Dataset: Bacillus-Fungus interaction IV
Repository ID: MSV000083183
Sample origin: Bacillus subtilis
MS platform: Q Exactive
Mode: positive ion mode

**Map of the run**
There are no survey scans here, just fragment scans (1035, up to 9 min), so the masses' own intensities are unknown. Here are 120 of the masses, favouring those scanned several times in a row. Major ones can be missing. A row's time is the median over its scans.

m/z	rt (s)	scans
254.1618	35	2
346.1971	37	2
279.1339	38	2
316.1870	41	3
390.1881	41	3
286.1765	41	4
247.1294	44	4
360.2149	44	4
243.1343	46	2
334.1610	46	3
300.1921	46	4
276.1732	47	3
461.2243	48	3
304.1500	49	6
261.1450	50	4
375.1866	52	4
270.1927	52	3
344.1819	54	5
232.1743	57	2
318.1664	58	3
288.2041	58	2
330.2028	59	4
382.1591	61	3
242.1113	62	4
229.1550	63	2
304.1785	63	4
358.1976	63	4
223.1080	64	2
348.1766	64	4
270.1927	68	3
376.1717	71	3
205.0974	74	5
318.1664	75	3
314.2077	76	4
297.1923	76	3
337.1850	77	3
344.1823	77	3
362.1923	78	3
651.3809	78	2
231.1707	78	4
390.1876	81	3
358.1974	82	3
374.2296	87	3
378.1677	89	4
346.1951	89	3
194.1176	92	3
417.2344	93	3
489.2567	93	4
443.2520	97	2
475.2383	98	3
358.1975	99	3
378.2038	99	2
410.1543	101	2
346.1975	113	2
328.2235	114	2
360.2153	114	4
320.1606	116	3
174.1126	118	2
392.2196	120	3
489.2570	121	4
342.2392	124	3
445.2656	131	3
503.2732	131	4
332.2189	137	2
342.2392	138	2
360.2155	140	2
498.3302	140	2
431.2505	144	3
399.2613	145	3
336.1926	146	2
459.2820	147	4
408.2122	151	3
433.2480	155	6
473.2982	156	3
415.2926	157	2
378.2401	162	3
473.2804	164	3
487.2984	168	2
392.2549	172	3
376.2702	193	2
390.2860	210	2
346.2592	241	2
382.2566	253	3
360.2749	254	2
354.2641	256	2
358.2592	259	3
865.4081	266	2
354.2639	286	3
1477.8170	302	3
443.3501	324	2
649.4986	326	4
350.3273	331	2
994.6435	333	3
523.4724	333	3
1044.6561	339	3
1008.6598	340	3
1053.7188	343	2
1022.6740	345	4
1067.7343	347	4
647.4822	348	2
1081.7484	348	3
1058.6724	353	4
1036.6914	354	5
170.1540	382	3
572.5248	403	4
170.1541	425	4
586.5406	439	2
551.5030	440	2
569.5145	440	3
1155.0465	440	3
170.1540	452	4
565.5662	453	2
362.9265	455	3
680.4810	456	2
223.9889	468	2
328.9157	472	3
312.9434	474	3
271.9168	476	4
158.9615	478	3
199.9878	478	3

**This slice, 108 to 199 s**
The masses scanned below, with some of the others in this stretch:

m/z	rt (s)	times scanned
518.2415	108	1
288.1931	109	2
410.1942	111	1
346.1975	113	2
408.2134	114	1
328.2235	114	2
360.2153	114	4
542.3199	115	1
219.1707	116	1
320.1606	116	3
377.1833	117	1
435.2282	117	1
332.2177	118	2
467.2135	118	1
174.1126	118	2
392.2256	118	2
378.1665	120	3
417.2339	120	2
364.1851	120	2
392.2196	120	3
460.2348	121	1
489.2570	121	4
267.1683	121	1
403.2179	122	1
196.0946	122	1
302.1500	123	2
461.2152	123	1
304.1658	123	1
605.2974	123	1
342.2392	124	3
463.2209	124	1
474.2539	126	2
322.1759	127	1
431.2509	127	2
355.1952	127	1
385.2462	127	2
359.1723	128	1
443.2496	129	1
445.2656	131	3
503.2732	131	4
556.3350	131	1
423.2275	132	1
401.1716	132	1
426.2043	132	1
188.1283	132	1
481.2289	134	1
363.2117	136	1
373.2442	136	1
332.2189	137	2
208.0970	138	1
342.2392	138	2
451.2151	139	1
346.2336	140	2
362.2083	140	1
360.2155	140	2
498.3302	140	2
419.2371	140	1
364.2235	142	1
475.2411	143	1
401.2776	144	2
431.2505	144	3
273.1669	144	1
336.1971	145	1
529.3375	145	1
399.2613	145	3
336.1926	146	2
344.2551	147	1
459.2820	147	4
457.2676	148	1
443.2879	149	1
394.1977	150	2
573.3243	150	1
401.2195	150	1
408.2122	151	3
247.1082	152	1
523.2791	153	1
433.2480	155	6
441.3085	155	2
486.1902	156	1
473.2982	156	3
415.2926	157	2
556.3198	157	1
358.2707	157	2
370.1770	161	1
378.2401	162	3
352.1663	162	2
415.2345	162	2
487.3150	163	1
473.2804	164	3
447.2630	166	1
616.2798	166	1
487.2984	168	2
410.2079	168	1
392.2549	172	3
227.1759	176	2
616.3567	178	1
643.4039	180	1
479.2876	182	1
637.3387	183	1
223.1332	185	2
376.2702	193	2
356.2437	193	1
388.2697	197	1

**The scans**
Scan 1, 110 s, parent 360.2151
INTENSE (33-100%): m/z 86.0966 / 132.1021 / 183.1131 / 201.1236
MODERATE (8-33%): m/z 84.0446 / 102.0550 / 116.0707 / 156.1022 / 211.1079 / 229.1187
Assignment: [M+H]+ of C16H29N3O6; a weak lead is Glu-Val-Leu, CC(C)CC(NC(=O)C(NC(=O)C(N)CCC(=O)O)C(C)C)C(=O)O or something close to it. (p = 0.51).
Annotated peaks:
- 84.0446 C4H6NO+
- 86.0966 C5H12N+
- 102.0550 C4H8NO2+
- 116.0707 C5H10NO2+
- 132.1021 C6H14NO2+
- 156.1022 C8H14NO2+
- 183.1131 C9H15N2O2+
- 201.1236 C9H17N2O3+
- 211.1079 C10H15N2O3+
- 229.1187 C10H17N2O4+
Structure candidates for C16H29N3O6 [M+H]+, most likely first:
- Glu-Val-Leu, CC(C)CC(NC(=O)C(NC(=O)C(N)CCC(=O)O)C(C)C)C(=O)O (0.32)
- Glu-Val-Ile, CCC(C)C(NC(=O)C(NC(=O)C(N)CCC(=O)O)C(C)C)C(=O)O (0.11)
- something else (0.57)

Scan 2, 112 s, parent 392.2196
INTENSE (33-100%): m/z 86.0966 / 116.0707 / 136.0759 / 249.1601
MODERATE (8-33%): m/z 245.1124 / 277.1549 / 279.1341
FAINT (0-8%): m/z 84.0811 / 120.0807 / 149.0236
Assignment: C20H30N3O5+; most likely C20H29N3O5 as [M+H]+. No structure assigned. (p = 0.97).
Annotated peaks:
- 86.0966 C5H12N+
- 116.0707 C5H10NO2+
- 136.0759 C8H10NO+
- 245.1124 C10H17N2O5+
- 249.1601 C14H21N2O2+
- 277.1549 C15H21N2O3+
- 279.1341 C14H19N2O4+
Structure candidates for C20H29N3O5 [M+H]+, most likely first:
- Leu-Tyr-Pro, CC(C)CC(N)C(=O)NC(Cc1ccc(O)cc1)C(=O)N1CCCC1C(=O)O (0.20)
- Ile-Tyr-Pro, CCC(C)C(N)C(=O)NC(Cc1ccc(O)cc1)C(=O)N1CCCC1C(=O)O (0.11)
- something else (0.69)

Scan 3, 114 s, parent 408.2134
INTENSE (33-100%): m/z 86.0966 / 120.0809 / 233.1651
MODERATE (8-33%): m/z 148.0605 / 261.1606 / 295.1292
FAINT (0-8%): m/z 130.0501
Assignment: C20H30N3O6+; most likely C20H29N3O6 as [M+H]+. No structure assigned. (p = 1.00).
Annotated peaks:
- 86.0966 C5H12N+
- 120.0809 C8H10N+
- 148.0605 C5H10NO4+
- 233.1651 C14H21N2O+
- 261.1606 C15H21N2O2+
- 295.1292 C14H19N2O5+
Structure candidates for C20H29N3O6 [M+H]+, most likely first:
- Leu-Phe-Glu, CC(C)CC(N)C(=O)NC(Cc1ccccc1)C(=O)NC(CCC(=O)O)C(=O)O (0.28)
- Ile-Phe-Glu, CCC(C)C(N)C(=O)NC(Cc1ccccc1)C(=O)NC(CCC(=O)O)C(=O)O (0.17)
- something else (0.55)

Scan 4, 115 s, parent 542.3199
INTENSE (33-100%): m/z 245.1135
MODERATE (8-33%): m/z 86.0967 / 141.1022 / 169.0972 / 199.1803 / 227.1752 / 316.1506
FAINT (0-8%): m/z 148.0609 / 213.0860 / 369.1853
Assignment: Best ion formula, uncertain: C25H44N5O8+. (p = 0.68).
Annotated peaks:
- 86.0967 C5H12N+
- 141.1022 C7H13N2O+
- 169.0972 C8H13N2O2+
- 199.1803 C11H23N2O+
- 227.1752 C12H23N2O2+
- 245.1135 C10H17N2O5+
- 316.1506 C13H22N3O6+

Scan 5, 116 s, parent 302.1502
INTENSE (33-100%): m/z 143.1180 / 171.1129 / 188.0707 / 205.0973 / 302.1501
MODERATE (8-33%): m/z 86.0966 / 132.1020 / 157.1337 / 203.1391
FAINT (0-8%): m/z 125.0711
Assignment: [M+H]+ of C16H19N3O3; probably prolyltryptophan, O=C(O)C(Cc1c[nH]c2ccccc12)NC(=O)C1CCCN1 or a near isomer. (p = 0.73).
Annotated peaks:
- 86.0966 C5H12N+
- 125.0711 C6H9N2O+
- 132.1020 C6H14NO2+
- 143.1180 C7H15N2O+
- 171.1129 C8H15N2O2+
- 188.0707 C11H10NO2+
- 205.0973 C11H13N2O2+
- 302.1501 C16H20N3O3+ precursor

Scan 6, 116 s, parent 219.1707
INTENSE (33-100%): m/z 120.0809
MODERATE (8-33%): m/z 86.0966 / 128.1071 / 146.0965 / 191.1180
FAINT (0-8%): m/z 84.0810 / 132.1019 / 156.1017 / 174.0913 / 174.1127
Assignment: Best ion formula, uncertain: C10H23N2O3+. (p = 0.60).
Annotated peaks:
- 84.0810 C5H10N+
- 86.0966 C5H12N+
- 120.0809 C8H10N+
- 128.1071 C7H14NO+
- 132.1019 C6H14NO2+

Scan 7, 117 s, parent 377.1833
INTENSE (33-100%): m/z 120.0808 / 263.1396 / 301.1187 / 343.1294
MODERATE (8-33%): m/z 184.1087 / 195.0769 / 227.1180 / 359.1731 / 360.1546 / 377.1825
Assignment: [M+H]+ of C18H24N4O5; a weak lead is Asn-Pro-Phe, NC(=O)CC(N)C(=O)N1CCCC1C(=O)NC(Cc1ccccc1)C(=O)O or something close to it. (p = 0.60).
Annotated peaks:
- 120.0808 C8H10N+
- 184.1087 C8H14N3O2+
- 195.0769 C9H11N2O3+
- 227.1180 C14H15N2O+
- 263.1396 C14H19N2O3+
- 301.1187 C16H17N2O4+
- 359.1731 C18H23N4O4+
- 360.1546 C18H22N3O5+
- 377.1825 C18H25N4O5+ precursor

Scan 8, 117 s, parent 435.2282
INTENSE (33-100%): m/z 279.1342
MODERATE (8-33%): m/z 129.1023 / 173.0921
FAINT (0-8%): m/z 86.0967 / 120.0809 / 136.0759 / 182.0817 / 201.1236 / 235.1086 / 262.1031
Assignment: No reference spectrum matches. Formula candidates: C26H31N2O4+, score 0.59. The first would be C26H30N2O4 as [M+H]+. If C26H31N2O4+: fragment formulas: 279.1342 C14H19N2O4+, 235.1086 C12H15N2O3+, 201.1236 C9H17N2O3+, 182.0817 C9H12NO3+, 173.0921 C7H13N2O3+, 136.0759 C8H10NO+, 129.1023 C6H13N2O+, 120.0809 C8H10N+, 86.0967 C5H12N+.

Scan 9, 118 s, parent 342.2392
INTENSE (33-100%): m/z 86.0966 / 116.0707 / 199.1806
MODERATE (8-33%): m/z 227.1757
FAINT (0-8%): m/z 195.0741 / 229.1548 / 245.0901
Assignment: [M+H]+ of C17H31N3O4; a weak lead is Ile-Ile-Pro, CCC(C)C(N)C(=O)NC(C(=O)N1CCCC1C(=O)O)C(C)CC or something close to it. (p = 0.52).
Annotated peaks:
- 86.0966 C5H12N+
- 116.0707 C5H10NO2+
- 199.1806 C11H23N2O+
- 227.1757 C12H23N2O2+
Structure candidates for C17H31N3O4 [M+H]+, most likely first:
- Ile-Ile-Pro, CCC(C)C(N)C(=O)NC(C(=O)N1CCCC1C(=O)O)C(C)CC (0.25)
- Ile-Leu-Pro, CCC(C)C(N)C(=O)NC(CC(C)C)C(=O)N1CCCC1C(=O)O (0.08)
- Leu-Ile-Pro, CCC(C)C(NC(=O)C(N)CC(C)C)C(=O)N1CCCC1C(=O)O (0.05)
- Leu-Leu-Pro, CC(C)CC(N)C(=O)NC(CC(C)C)C(=O)N1CCCC1C(=O)O (0.05)
- something else (0.57)

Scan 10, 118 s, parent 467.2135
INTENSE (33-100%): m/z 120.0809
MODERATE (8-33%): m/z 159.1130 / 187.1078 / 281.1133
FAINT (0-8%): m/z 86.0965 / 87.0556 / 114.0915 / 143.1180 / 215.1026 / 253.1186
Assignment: C21H31N4O8+; most likely C21H30N4O8 as [M+H]+. No structure assigned. A better scan would help confirm this. (p = 0.78).
Annotated peaks:
- 86.0965 C5H12N+
- 120.0809 C8H10N+
- 159.1130 C7H15N2O2+
- 187.1078 C8H15N2O3+
- 215.1026 C9H15N2O4+
- 253.1186 C12H17N2O4+
- 281.1133 C13H17N2O5+

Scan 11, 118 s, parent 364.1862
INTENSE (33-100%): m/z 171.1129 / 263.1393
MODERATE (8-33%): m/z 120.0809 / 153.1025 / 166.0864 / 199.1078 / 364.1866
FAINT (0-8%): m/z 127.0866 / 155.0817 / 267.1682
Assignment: [M+H]+ of C18H25N3O5; probably Thr-Pro-Phe, CC(O)C(N)C(=O)N1CCCC1C(=O)NC(Cc1ccccc1)C(=O)O or a near isomer. (p = 0.76).
Annotated peaks:
- 120.0809 C8H10N+
- 127.0866 C6H11N2O+
- 153.1025 C8H13N2O+
- 155.0817 C7H11N2O2+
- 166.0864 C9H12NO2+
- 171.1129 C8H15N2O2+
- 199.1078 C9H15N2O3+
- 263.1393 C14H19N2O3+
- 364.1866 C18H26N3O5+ precursor

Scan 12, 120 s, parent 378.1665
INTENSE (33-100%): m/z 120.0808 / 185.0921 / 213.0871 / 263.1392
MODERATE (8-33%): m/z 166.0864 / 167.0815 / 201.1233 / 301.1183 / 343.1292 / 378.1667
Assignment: [M+H]+ of C18H23N3O6; a weak lead is Asp-Pro-Phe, NC(CC(=O)O)C(=O)N1CCCC1C(=O)NC(Cc1ccccc1)C(=O)O or something close to it. (p = 0.54).
Annotated peaks:
- 120.0808 C8H10N+
- 166.0864 C9H12NO2+
- 167.0815 C8H11N2O2+
- 185.0921 C8H13N2O3+
- 201.1233 C9H17N2O3+
- 213.0871 C9H13N2O4+
- 263.1392 C14H19N2O3+
- 301.1183 C16H17N2O4+
- 343.1292 C18H19N2O5+
- 378.1667 C18H24N3O6+ precursor

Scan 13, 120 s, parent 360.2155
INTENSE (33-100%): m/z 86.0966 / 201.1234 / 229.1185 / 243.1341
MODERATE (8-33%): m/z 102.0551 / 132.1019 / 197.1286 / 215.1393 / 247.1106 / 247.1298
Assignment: [M+H]+ of C16H29N3O6; a weak lead is Leu-Glu-Val, CC(C)CC(N)C(=O)NC(CCC(=O)O)C(=O)NC(C(=O)O)C(C)C or something close to it. (p = 0.50).
Annotated peaks:
- 86.0966 C5H12N+
- 102.0551 C4H8NO2+
- 132.1019 C6H14NO2+
- 197.1286 C10H17N2O2+
- 201.1234 C9H17N2O3+
- 215.1393 C10H19N2O3+
- 229.1185 C10H17N2O4+
- 243.1341 C11H19N2O4+
- 247.1298 C10H19N2O5+

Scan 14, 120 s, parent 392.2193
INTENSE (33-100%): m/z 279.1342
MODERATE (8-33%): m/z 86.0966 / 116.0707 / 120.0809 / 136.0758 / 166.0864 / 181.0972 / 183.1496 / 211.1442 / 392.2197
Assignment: [M+H]+ of C20H29N3O5; a weak lead is Ile-Pro-Tyr, CCC(C)C(N)C(=O)N1CCCC1C(=O)NC(Cc1ccc(O)cc1)C(=O)O or something close to it. (p = 0.51).
Annotated peaks:
- 86.0966 C5H12N+
- 116.0707 C5H10NO2+
- 120.0809 C8H10N+
- 136.0758 C8H10NO+
- 166.0864 C9H12NO2+
- 181.0972 C9H13N2O2+
- 183.1496 C10H19N2O+
- 211.1442 C11H19N2O2+
- 279.1342 C14H19N2O4+
- 392.2197 C20H30N3O5+ precursor

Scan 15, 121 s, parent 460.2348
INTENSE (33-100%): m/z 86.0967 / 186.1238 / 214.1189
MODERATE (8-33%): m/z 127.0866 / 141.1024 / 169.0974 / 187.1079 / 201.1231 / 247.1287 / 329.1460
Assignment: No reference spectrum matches. Formula: undetermined. Low-mass fragments fit 169.0974 C8H13N2O2+, 141.1024 C7H13N2O+, 127.0866 C6H11N2O+, 86.0967 C5H12N+.

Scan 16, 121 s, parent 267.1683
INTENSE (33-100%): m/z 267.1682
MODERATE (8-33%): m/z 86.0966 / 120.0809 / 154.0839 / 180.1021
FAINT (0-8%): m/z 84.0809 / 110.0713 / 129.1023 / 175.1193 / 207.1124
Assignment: C12H24N2NaO3+; most likely C12H24N2O3 as [M+Na]+. No structure assigned. (p = 0.71).
Annotated peaks:
- 84.0809 C5H10N+
- 86.0966 C5H12N+
- 120.0809 C8H10N+
- 129.1023 C6H13N2O+
- 154.0839 C6H13NNaO2+
- 180.1021 C10H14NO2+
- 267.1682 C12H24N2NaO3+ precursor
Structure candidates for C12H24N2O3 [M+Na]+, most likely first:
- Leucylleucine, CC(C)CC(N)C(=O)NC(CC(C)C)C(=O)O (0.14)
- H-Ile-Leu-OH, CCC(C)C(N)C(=O)NC(CC(C)C)C(=O)O (0.10)
- Isoleucylisoleucine, CCC(C)C(N)C(=O)NC(C(=O)O)C(C)CC (0.06)
- H-Leu-Ile-OH, CCC(C)C(NC(=O)C(N)CC(C)C)C(=O)O (0.03)
- something else (0.67)

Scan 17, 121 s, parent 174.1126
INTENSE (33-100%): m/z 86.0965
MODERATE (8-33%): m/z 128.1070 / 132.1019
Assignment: [M+H]+ of C8H15NO3; a weak lead is N-acetyl-l-leucine, CC(=O)NC(CC(C)C)C(=O)O or something close to it. (p = 0.63). Likely class: Carboxylic acids and derivatives.
Annotated peaks:
- 86.0965 C5H12N+
- 128.1070 C7H14NO+
- 132.1019 C6H14NO2+

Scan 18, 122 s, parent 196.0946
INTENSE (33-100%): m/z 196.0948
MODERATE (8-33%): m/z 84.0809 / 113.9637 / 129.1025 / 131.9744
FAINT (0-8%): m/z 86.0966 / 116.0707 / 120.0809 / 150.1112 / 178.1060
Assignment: Appears at about the same time as scan 17, and the two masses fit one molecule, C8H15NO3, as [M+H]+ there and [M+Na]+ here. That would make the ion C8H15NNaO3+.

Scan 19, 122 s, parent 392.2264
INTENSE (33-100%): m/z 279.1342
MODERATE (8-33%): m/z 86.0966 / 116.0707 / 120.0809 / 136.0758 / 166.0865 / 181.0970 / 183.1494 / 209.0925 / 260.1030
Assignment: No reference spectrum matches. Formula: undetermined. Low-mass fragments fit 136.0758 C8H10NO+, 120.0809 C8H10N+, 116.0707 C5H10NO2+, 86.0966 C5H12N+.

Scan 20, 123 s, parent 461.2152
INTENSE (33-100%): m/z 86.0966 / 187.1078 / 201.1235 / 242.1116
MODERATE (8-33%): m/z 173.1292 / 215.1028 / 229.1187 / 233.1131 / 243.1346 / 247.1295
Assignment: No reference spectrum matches. Formula: undetermined. Low-mass fragments fit 86.0966 C5H12N+.

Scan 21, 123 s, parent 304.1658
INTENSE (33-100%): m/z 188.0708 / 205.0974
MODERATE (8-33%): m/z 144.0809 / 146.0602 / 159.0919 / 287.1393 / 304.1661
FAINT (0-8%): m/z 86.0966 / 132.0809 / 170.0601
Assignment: [M+H]+ of C16H21N3O3; a weak lead is Val-trp, CC(C)C(N)C(=O)NC(Cc1c[nH]c2ccccc12)C(=O)O or something close to it. (p = 0.63).
Annotated peaks:
- 86.0966 C5H12N+
- 132.0809 C9H10N+
- 144.0809 C10H10N+
- 146.0602 C9H8NO+
- 159.0919 C10H11N2+
- 170.0601 C11H8NO+
- 188.0708 C11H10NO2+
- 205.0974 C11H13N2O2+
- 287.1393 C16H19N2O3+
- 304.1661 C16H22N3O3+ precursor

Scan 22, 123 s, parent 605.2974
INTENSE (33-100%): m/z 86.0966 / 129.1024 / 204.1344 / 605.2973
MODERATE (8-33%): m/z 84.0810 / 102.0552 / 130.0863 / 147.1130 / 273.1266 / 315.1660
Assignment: C25H45N6O9S+; most likely C25H44N6O9S as [M+H]+. No structure assigned. (p = 0.81).
Annotated peaks:
- 84.0810 C5H10N+
- 86.0966 C5H12N+
- 102.0552 C4H8NO2+
- 129.1024 C6H13N2O+
- 130.0863 C6H12NO2+
- 147.1130 C6H15N2O2+
- 204.1344 C8H18N3O3+
- 605.2973 C25H45N6O9S+ precursor

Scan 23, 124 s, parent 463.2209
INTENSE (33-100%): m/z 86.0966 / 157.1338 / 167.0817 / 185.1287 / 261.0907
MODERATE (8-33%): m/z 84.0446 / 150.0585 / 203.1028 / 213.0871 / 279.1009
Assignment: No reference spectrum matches. Formula: undetermined. Low-mass fragments fit 167.0817 C8H11N2O2+, 157.1338 C8H17N2O+, 86.0966 C5H12N+, 84.0446 C4H6NO+.

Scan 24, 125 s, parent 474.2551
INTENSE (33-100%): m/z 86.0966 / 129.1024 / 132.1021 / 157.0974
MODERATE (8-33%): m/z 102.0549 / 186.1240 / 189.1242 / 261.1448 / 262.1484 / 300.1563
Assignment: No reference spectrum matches. Formula: undetermined. Low-mass fragments fit 157.0974 C7H13N2O2+, 132.1021 C6H14NO2+, 129.1024 C6H13N2O+, 102.0549 C4H8NO2+, 86.0966 C5H12N+.

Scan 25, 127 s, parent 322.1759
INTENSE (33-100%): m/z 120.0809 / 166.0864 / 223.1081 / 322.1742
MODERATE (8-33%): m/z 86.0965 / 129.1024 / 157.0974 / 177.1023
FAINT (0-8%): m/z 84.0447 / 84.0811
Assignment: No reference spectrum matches. Formula candidates: C16H24N3O4+, score 0.69. The first would be C16H23N3O4 as [M+H]+. If C16H24N3O4+: fragments: 223.1081 C11H15N2O3+, 177.1023 C10H13N2O+, 166.0864 C9H12NO2+, 157.0974 C7H13N2O2+, 129.1024 C6H13N2O+, 120.0809 C8H10N+, 86.0965 C5H12N+, 84.0811 C5H10N+, 84.0447 C4H6NO+.

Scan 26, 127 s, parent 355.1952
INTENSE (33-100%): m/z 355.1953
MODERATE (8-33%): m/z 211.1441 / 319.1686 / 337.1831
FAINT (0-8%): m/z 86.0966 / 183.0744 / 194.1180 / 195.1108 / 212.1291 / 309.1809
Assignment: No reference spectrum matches. Formula: undetermined. Low-mass fragments fit 86.0966 C5H12N+.

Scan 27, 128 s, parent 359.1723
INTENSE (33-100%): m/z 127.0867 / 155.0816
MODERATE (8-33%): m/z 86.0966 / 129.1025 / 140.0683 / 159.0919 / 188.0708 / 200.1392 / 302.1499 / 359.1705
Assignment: [M+H]+ of C18H22N4O4; probably NCC(=O)N1CCCC1C(=O)NC(Cc1c[nH]c2ccccc12)C(=O)O or a near isomer. (p = 0.75).
Annotated peaks:
- 86.0966 C5H12N+
- 127.0867 C6H11N2O+
- 129.1025 C6H13N2O+
- 155.0816 C7H11N2O2+
- 159.0919 C10H11N2+
- 188.0708 C11H10NO2+
- 200.1392 C9H18N3O2+
- 302.1499 C16H20N3O3+
- 359.1705 C18H23N4O4+ precursor

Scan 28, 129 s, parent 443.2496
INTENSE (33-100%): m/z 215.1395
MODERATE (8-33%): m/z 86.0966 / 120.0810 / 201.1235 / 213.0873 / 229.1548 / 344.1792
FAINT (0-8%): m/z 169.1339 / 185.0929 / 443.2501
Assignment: C20H35N4O7+; most likely C20H34N4O7 as [M+H]+. No structure assigned. (p = 0.83).
Annotated peaks:
- 86.0966 C5H12N+
- 120.0810 C8H10N+
- 169.1339 C9H17N2O+
- 185.0929 C8H13N2O3+
- 201.1235 C9H17N2O3+
- 213.0873 C9H13N2O4+
- 215.1395 C10H19N2O3+
- 229.1548 C11H21N2O3+
- 443.2501 C20H35N4O7+ precursor

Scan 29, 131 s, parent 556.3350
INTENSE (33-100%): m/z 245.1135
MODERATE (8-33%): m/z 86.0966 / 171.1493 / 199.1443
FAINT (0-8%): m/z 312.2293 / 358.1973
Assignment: C26H46N5O8+; most likely C26H45N5O8 as [M+H]+. No structure assigned. (p = 0.79). Likely class: Polypeptides.
Annotated peaks:
- 86.0966 C5H12N+
- 171.1493 C9H19N2O+
- 199.1443 C10H19N2O2+
- 245.1135 C10H17N2O5+
- 358.1973 C16H28N3O6+

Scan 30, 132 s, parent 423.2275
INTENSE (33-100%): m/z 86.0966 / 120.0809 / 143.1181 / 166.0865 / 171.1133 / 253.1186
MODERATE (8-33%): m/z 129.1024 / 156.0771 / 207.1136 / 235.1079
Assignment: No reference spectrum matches. Formula candidates: C25H31N2O4+, score 0.23. Low-mass fragments fit 171.1133 C8H15N2O2+, 156.0771 C6H10N3O2+, 143.1181 C7H15N2O+, 129.1024 C6H13N2O+, 120.0809 C8H10N+, 86.0966 C5H12N+.

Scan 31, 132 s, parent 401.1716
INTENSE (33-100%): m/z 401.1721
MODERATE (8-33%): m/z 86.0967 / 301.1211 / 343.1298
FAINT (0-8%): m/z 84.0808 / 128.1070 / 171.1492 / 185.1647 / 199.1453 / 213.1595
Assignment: Reads as metal adduct ion. (p = 0.52)

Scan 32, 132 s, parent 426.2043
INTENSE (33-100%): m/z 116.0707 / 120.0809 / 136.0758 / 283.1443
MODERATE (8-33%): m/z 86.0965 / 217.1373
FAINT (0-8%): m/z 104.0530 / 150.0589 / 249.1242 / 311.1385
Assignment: [M+H]+ of C23H27N3O5; probably Phe-Tyr-Pro, NC(Cc1ccccc1)C(=O)NC(Cc1ccc(O)cc1)C(=O)N1CCCC1C(=O)O or a near isomer. (p = 0.74).
Annotated peaks:
- 86.0965 C5H12N+
- 116.0707 C5H10NO2+
- 120.0809 C8H10N+
- 136.0758 C8H10NO+
- 249.1242 C13H17N2O3+
- 283.1443 C17H19N2O2+
- 311.1385 C18H19N2O3+

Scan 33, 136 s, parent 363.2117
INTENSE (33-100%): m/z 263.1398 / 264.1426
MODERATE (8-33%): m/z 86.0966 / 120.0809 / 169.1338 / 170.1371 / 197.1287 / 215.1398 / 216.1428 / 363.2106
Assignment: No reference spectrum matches. Formula: undetermined. Low-mass fragments fit 169.1338 C9H17N2O+, 120.0809 C8H10N+, 86.0966 C5H12N+.

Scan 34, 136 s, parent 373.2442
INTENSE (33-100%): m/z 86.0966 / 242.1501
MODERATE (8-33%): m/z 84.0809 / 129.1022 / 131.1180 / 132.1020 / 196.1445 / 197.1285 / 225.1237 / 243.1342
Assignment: [M+H]+ of C17H32N4O5; a weak lead is Gln-Leu-Ile, CCC(C)C(NC(=O)C(CC(C)C)NC(=O)C(N)CCC(N)=O)C(=O)O or something close to it. (p = 0.51). Likely class: Carboxylic acids and derivatives.
Annotated peaks:
- 84.0809 C5H10N+
- 86.0966 C5H12N+
- 129.1022 C6H13N2O+
- 131.1180 C6H15N2O+
- 132.1020 C6H14NO2+
- 196.1445 C10H18N3O+
- 197.1285 C10H17N2O2+
- 225.1237 C11H17N2O3+
- 242.1501 C11H20N3O3+
- 243.1342 C11H19N2O4+

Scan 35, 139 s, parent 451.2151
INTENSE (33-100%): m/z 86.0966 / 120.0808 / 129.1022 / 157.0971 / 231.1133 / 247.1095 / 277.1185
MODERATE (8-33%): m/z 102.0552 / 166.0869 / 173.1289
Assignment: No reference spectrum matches. Formula: undetermined. Low-mass fragments fit 173.1289 C8H17N2O2+, 166.0869 C9H12NO2+, 157.0971 C7H13N2O2+, 129.1022 C6H13N2O+, 120.0808 C8H10N+, 102.0552 C4H8NO2+, 86.0966 C5H12N+.

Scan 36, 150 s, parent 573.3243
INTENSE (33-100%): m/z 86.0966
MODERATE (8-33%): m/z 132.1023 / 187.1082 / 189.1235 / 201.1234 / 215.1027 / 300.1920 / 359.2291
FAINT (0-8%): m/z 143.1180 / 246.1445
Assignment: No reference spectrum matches. Formula candidates: C25H45N6O9+, score 0.41. Low-mass fragments fit 143.1180 C7H15N2O+, 132.1023 C6H14NO2+, 86.0966 C5H12N+.

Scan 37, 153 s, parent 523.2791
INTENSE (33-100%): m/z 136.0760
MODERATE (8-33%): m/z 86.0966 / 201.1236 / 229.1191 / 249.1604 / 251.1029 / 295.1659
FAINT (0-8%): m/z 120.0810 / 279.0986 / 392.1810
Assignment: C25H39N4O8+; most likely C25H38N4O8 as [M+H]+. No structure assigned. (p = 0.90). Likely class: Polypeptides.
Annotated peaks:
- 86.0966 C5H12N+
- 120.0810 C8H10N+
- 136.0760 C8H10NO+
- 201.1236 C9H17N2O3+
- 229.1191 C10H17N2O4+
- 249.1604 C14H21N2O2+
- 251.1029 C12H15N2O4+
- 279.0986 C13H15N2O5+
- 295.1659 C15H23N2O4+
- 392.1810 C19H26N3O6+

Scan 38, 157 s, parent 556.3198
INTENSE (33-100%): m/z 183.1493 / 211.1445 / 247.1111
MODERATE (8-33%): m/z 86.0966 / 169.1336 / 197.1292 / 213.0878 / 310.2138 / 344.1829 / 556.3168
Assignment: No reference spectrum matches. Formula: undetermined. Low-mass fragments fit 169.1336 C9H17N2O+, 86.0966 C5H12N+.

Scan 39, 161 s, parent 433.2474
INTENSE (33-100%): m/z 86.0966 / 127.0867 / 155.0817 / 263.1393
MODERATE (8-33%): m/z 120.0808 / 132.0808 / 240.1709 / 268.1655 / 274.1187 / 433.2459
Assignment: C22H33N4O5+; most likely C22H32N4O5 as [M+H]+. No structure assigned. A better scan would help confirm this. (p = 0.83).
Annotated peaks:
- 86.0966 C5H12N+
- 120.0808 C8H10N+
- 127.0867 C6H11N2O+
- 132.0808 C9H10N+
- 155.0817 C7H11N2O2+
- 240.1709 C12H22N3O2+
- 263.1393 C14H19N2O3+
- 268.1655 C13H22N3O3+
- 274.1187 C14H16N3O3+
- 433.2459 C22H33N4O5+ precursor

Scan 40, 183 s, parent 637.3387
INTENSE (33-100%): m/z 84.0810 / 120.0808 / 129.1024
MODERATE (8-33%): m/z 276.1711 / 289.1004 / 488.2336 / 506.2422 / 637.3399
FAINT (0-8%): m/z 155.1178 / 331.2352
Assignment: C30H49N6O7S+; most likely C30H48N6O7S as [M+H]+. No structure assigned. (p = 0.89). Likely class: Polypeptides.
Annotated peaks:
- 84.0810 C5H10N+
- 120.0808 C8H10N+
- 129.1024 C6H13N2O+
- 155.1178 C8H15N2O+
- 276.1711 C15H22N3O2+
- 331.2352 C15H31N4O4+
- 488.2336 C24H34N5O4S+
- 506.2422 C24H36N5O5S+
- 637.3399 C30H49N6O7S+ precursor

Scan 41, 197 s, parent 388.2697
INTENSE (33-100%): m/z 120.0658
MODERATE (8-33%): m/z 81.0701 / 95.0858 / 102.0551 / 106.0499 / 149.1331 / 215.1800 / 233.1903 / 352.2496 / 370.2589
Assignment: C20H38NO6+; most likely C20H37NO6 as [M+H]+. No structure assigned. A better scan would help confirm this. (p = 0.86).
Annotated peaks:
- 81.0701 C6H9+
- 95.0858 C7H11+
- 102.0551 C4H8NO2+
- 106.0499 C3H8NO3+
- 120.0658 C4H10NO3+
- 149.1331 C11H17+
- 352.2496 C20H34NO4+
- 370.2589 C20H36NO5+

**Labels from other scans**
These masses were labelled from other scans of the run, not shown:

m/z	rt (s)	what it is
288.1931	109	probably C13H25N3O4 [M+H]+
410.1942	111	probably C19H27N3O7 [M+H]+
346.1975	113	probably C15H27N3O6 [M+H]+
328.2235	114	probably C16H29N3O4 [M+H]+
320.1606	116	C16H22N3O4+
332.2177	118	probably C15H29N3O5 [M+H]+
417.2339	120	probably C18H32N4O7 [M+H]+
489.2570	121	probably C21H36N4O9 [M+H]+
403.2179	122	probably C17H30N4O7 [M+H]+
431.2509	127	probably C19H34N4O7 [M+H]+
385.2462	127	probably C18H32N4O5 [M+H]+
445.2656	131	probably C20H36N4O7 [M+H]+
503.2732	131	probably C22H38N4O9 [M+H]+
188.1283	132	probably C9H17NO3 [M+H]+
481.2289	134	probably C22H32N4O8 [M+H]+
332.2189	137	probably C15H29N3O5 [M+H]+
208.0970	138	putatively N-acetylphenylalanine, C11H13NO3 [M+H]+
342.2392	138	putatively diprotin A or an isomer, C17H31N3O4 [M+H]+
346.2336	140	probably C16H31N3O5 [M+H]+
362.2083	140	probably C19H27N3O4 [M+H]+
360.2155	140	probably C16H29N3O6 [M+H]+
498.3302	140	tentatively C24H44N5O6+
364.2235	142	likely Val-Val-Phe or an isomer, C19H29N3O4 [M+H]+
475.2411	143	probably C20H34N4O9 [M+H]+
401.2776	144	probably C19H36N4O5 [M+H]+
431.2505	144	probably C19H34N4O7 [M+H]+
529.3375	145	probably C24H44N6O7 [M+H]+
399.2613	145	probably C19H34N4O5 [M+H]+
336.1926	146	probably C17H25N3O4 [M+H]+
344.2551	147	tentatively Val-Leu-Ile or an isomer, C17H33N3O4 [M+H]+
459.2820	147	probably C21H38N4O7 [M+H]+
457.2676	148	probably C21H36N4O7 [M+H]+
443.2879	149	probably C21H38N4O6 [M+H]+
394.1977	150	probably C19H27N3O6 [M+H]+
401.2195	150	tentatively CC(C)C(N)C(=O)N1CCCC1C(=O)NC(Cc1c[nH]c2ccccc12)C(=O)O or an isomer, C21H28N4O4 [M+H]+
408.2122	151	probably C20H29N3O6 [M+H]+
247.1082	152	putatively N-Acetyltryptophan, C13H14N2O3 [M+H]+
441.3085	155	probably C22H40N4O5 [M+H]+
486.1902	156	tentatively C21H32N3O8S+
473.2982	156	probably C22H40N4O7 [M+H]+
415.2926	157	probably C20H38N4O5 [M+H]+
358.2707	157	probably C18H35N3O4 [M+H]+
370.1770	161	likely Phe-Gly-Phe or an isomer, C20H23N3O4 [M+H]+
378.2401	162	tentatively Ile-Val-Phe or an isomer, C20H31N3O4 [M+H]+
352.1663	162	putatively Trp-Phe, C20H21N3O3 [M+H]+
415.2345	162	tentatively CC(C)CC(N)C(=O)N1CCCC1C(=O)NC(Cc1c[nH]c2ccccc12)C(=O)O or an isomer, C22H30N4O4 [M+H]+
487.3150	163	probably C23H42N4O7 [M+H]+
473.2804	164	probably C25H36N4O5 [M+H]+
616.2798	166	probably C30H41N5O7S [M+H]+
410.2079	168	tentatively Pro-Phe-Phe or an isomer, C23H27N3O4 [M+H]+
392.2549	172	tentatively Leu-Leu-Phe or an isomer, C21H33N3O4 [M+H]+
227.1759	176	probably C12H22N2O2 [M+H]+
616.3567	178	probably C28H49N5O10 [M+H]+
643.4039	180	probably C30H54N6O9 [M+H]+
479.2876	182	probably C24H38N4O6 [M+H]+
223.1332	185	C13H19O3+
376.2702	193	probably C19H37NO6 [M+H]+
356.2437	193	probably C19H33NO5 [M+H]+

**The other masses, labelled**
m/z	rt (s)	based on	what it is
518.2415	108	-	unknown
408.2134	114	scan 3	probably C20H29N3O6 [M+H]+
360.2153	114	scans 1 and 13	tentatively Glu-Val-Leu or an isomer, C16H29N3O6 [M+H]+
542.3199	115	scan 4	tentatively C25H44N5O8+
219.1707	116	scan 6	tentatively C10H23N2O3+
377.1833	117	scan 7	tentatively Asn-Pro-Phe or an isomer, C18H24N4O5 [M+H]+
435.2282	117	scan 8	unknown
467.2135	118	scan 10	probably C21H30N4O8 [M+H]+
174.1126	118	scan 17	tentatively N-acetyl-l-leucine or an isomer, C8H15NO3 [M+H]+
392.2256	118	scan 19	unknown
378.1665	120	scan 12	tentatively Asp-Pro-Phe or an isomer, C18H23N3O6 [M+H]+
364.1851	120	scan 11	likely Thr-Pro-Phe or an isomer, C18H25N3O5 [M+H]+
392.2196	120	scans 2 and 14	tentatively Ile-Pro-Tyr or an isomer, C20H29N3O5 [M+H]+
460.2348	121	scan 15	unknown
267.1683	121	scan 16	probably C12H24N2O3 [M+Na]+
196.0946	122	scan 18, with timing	probably [M+Na]+ of the molecule that gives 174.1126 (tentatively N-acetyl-l-leucine or an isomer)
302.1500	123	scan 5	likely prolyltryptophan or an isomer, C16H19N3O3 [M+H]+
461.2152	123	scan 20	unknown
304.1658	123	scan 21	tentatively Val-trp or an isomer, C16H21N3O3 [M+H]+
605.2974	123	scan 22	probably C25H44N6O9S [M+H]+
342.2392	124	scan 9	tentatively Ile-Ile-Pro or an isomer, C17H31N3O4 [M+H]+
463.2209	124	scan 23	unknown
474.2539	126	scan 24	unknown
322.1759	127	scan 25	unknown
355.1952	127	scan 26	unknown
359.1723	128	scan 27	likely NCC(=O)N1CCCC1C(=O)NC(Cc1c[nH]c2ccccc12)C(=O)O or an isomer, C18H22N4O4 [M+H]+
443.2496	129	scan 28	probably C20H34N4O7 [M+H]+
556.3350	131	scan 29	probably C26H45N5O8 [M+H]+
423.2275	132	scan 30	unknown
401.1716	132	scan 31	probably a metal adduct ion
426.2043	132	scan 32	likely Phe-Tyr-Pro or an isomer, C23H27N3O5 [M+H]+
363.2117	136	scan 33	unknown
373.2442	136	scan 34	tentatively Gln-Leu-Ile or an isomer, C17H32N4O5 [M+H]+
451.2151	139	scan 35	unknown
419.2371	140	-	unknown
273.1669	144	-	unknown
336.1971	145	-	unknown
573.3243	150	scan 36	unknown
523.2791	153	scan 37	probably C25H38N4O8 [M+H]+
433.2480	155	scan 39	probably C22H32N4O5 [M+H]+
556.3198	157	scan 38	unknown
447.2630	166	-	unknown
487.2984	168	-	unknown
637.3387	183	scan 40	probably C30H48N6O7S [M+H]+
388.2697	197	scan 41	probably C20H37NO6 [M+H]+

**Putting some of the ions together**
- At 118 s, 2 masses probably come from one molecule, tentatively N-acetyl-l-leucine or an isomer (C8H15NO3): 174.1126 [M+H]+ and 196.0946 [M+Na]+.